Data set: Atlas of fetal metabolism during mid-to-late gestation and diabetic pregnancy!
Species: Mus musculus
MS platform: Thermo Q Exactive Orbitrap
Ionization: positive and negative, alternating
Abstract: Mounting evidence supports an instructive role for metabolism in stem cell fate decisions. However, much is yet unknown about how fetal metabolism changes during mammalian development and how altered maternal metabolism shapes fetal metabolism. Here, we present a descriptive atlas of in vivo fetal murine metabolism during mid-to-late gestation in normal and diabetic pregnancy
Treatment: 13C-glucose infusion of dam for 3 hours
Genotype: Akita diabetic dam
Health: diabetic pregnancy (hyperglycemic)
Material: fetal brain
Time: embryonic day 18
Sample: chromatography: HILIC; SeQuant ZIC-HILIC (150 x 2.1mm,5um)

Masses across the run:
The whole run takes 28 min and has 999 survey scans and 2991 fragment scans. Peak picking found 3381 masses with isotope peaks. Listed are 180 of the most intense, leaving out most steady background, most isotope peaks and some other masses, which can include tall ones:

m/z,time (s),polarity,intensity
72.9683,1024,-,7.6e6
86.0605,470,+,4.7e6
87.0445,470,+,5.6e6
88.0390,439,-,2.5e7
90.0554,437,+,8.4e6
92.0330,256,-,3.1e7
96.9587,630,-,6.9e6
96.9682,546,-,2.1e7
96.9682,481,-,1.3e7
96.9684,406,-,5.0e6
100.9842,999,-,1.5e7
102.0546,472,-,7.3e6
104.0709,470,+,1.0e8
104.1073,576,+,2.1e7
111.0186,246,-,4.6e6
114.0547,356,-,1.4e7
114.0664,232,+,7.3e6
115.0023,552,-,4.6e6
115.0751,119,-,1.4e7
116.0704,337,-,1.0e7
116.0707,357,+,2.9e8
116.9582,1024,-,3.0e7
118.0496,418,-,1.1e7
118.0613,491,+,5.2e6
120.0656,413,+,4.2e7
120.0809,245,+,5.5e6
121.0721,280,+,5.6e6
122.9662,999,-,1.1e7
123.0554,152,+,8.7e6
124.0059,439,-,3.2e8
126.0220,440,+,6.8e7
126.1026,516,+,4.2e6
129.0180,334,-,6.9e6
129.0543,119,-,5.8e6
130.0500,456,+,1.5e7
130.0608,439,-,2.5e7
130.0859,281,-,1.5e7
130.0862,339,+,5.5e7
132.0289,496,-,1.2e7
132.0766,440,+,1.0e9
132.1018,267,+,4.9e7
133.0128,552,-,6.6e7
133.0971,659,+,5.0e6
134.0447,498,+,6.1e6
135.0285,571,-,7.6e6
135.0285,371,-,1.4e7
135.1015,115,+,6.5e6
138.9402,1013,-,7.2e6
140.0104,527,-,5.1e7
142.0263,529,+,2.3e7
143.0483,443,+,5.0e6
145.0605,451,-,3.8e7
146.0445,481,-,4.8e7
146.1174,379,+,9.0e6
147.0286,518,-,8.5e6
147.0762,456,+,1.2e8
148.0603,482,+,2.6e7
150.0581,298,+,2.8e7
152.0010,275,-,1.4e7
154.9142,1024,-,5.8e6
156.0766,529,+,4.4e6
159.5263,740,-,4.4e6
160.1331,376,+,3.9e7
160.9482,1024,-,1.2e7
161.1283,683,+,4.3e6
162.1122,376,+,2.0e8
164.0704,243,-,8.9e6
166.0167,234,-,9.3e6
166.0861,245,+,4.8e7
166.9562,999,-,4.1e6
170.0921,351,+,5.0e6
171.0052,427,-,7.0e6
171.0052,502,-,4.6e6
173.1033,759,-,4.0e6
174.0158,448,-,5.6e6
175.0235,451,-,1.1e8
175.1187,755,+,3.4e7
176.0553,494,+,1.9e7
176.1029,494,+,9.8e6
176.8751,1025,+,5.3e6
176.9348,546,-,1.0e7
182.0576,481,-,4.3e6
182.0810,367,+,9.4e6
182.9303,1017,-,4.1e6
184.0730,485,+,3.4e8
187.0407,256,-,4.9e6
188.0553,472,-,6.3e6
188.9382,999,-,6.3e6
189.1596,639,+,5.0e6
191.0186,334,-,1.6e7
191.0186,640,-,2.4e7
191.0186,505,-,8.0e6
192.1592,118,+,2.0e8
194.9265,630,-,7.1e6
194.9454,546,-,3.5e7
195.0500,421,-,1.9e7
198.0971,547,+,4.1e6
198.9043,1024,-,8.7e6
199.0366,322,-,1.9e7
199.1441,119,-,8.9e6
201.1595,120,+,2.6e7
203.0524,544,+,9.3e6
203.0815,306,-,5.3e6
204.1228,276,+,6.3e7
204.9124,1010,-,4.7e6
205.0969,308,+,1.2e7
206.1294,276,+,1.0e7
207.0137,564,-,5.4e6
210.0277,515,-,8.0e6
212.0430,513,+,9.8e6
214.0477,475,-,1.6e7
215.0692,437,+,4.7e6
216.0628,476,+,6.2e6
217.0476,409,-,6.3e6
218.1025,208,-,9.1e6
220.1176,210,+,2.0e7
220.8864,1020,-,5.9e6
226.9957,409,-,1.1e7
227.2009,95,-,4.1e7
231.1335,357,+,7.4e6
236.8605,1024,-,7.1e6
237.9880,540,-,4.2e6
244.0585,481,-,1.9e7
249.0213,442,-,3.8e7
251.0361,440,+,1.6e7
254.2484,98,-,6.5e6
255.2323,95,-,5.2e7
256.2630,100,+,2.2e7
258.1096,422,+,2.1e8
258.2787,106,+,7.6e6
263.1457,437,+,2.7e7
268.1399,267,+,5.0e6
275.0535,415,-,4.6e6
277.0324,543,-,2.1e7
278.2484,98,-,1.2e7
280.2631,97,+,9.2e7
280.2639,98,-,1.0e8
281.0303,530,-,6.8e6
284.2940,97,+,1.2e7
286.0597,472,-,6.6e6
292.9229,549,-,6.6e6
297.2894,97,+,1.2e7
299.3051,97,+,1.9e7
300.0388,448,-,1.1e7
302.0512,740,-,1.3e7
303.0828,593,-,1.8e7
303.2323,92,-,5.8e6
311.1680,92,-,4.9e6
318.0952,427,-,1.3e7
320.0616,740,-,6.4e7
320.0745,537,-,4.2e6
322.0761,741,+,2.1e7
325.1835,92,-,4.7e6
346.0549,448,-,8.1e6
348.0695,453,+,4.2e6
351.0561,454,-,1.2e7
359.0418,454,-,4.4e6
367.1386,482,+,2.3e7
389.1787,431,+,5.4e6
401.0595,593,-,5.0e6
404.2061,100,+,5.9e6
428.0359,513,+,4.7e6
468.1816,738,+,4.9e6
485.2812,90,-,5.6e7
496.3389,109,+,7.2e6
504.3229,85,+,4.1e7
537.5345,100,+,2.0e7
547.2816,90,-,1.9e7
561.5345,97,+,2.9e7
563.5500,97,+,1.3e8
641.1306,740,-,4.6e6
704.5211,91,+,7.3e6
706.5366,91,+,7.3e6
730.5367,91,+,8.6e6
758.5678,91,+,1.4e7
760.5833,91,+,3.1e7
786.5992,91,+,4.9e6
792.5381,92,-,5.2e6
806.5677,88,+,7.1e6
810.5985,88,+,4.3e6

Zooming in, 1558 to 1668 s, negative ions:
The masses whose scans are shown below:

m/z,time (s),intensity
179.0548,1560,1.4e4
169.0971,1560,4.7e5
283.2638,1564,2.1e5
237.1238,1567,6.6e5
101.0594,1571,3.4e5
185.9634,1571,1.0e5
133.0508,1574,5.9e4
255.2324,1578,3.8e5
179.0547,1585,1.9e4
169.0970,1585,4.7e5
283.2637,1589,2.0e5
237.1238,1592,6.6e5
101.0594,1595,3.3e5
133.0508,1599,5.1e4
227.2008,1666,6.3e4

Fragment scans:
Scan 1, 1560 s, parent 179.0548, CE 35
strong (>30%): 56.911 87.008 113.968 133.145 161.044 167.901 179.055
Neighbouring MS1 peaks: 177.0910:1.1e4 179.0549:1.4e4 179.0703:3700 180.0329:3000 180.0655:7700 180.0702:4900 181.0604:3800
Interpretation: Precursor loses H2O to 161.044. Ion formula probably C6H11O6-. This ion alone may not settle the call.

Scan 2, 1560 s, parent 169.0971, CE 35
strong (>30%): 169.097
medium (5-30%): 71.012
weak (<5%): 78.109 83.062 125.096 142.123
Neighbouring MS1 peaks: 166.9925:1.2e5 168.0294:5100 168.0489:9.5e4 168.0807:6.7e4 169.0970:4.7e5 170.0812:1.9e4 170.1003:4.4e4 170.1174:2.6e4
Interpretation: Composition C8H13N2O2-; not identified further. A better scan would help confirm this.

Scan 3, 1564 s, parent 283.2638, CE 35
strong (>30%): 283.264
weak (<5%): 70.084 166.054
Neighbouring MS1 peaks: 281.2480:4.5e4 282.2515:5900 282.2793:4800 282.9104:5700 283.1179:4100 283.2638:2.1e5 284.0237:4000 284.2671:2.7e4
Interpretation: Composition C18H35O2-; not identified further. A better scan would help confirm this.

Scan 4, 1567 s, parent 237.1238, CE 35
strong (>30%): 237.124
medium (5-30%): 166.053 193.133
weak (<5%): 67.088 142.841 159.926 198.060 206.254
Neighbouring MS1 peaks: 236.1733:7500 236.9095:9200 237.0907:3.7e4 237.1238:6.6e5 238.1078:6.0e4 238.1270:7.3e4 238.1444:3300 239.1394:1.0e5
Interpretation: Precursor loses CO2 to 193.133. Ion formula probably C12H17N2O3-. A better scan would help confirm this.

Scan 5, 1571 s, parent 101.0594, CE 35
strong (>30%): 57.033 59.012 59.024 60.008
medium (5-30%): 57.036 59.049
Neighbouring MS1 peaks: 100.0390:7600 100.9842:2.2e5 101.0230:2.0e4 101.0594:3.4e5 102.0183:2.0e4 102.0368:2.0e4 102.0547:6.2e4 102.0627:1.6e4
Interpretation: Precursor loses C2H2O to 59.049, C3H6 to 59.012.

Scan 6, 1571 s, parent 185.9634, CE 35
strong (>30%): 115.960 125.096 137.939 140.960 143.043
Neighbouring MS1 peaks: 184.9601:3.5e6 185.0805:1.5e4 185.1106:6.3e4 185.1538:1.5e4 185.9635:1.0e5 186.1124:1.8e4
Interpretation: Likely inorganic or metal-containing ion. Confidence 0.65.

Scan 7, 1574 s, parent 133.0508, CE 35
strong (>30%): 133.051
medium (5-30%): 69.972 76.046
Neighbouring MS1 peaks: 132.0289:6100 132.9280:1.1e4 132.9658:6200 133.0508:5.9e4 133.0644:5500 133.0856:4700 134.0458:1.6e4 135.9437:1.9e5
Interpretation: Ion formula probably C5H9O4-. A better scan would help confirm this.

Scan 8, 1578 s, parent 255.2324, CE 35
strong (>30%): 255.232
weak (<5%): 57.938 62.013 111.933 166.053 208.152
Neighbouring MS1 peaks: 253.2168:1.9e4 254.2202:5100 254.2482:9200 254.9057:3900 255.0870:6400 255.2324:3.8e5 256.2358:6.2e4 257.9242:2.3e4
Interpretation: Ion formula probably C16H31O2-.

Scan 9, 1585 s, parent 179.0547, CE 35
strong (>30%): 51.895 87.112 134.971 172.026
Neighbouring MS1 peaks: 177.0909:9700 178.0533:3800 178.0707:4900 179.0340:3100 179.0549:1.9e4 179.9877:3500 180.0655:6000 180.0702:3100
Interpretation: Ion formula probably C6H11O6-. This ion alone may not settle the call. Much of the strong signal is not assigned to this ion.

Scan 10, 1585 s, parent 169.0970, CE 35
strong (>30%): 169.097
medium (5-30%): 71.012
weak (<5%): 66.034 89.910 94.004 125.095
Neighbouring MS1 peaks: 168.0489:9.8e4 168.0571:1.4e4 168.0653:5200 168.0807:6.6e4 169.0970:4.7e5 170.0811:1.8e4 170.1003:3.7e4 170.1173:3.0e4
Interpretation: Composition C8H13N2O2-; not identified further. A better scan would help confirm this.

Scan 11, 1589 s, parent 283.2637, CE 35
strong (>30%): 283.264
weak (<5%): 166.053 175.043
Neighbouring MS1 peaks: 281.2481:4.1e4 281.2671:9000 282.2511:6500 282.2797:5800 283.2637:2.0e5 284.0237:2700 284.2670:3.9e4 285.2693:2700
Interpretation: Composition C18H35O2-; not identified further. A better scan would help confirm this.

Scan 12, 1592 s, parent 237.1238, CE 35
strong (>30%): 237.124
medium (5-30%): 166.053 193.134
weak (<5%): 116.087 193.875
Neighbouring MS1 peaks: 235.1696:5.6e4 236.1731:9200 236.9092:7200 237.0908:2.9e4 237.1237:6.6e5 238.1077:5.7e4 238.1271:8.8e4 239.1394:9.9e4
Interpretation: Precursor loses CO2 to 193.134. Ion formula probably C12H17N2O3-.

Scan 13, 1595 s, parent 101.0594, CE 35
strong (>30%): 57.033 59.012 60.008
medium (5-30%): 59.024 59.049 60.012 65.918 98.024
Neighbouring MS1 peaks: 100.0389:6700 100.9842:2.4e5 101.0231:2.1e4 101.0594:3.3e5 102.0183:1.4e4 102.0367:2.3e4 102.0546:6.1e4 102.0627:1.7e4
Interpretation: Precursor loses C2H2O to 59.049, C3H6 to 59.012.

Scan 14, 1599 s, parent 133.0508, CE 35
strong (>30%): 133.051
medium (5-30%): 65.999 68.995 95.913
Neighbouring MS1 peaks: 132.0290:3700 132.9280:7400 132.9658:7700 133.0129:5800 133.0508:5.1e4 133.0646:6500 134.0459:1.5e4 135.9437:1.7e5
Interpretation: Ion formula probably C5H9O4-.

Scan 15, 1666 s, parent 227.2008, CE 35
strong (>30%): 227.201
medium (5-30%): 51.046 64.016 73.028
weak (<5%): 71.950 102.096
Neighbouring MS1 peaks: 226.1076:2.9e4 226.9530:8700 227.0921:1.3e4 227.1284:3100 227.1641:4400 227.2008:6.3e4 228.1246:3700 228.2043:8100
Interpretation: Ion formula probably C14H27O2-.

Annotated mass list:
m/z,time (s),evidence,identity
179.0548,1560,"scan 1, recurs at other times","tentatively C6H11O6- (perhaps background, or a peak's tail)"
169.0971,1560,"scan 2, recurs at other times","probably C8H13N2O2- (perhaps background, or a peak's tail)"
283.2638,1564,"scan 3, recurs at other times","probably C18H35O2- (perhaps background, or a peak's tail)"
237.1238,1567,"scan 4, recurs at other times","tentatively C12H17N2O3- (perhaps background, or a peak's tail)"
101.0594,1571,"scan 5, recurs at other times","unlabelled (perhaps background, or a peak's tail)"
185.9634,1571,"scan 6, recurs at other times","probably an inorganic or metal-containing ion (perhaps background, or a peak's tail)"
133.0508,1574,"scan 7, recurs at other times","tentatively C5H9O4- (perhaps background, or a peak's tail)"
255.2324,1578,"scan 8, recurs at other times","tentatively C16H31O2- (perhaps background, or a peak's tail)"
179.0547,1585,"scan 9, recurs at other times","tentatively C6H11O6- (the spectrum may be mixed) (perhaps background, or a peak's tail)"
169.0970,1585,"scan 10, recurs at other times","probably C8H13N2O2- (perhaps background, or a peak's tail)"
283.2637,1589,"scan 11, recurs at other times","probably C18H35O2- (perhaps background, or a peak's tail)"
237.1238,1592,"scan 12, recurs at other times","tentatively C12H17N2O3- (perhaps background, or a peak's tail)"
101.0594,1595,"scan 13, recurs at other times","unlabelled (perhaps background, or a peak's tail)"
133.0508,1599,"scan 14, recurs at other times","tentatively C5H9O4- (perhaps background, or a peak's tail)"
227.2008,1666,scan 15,tentatively C14H27O2-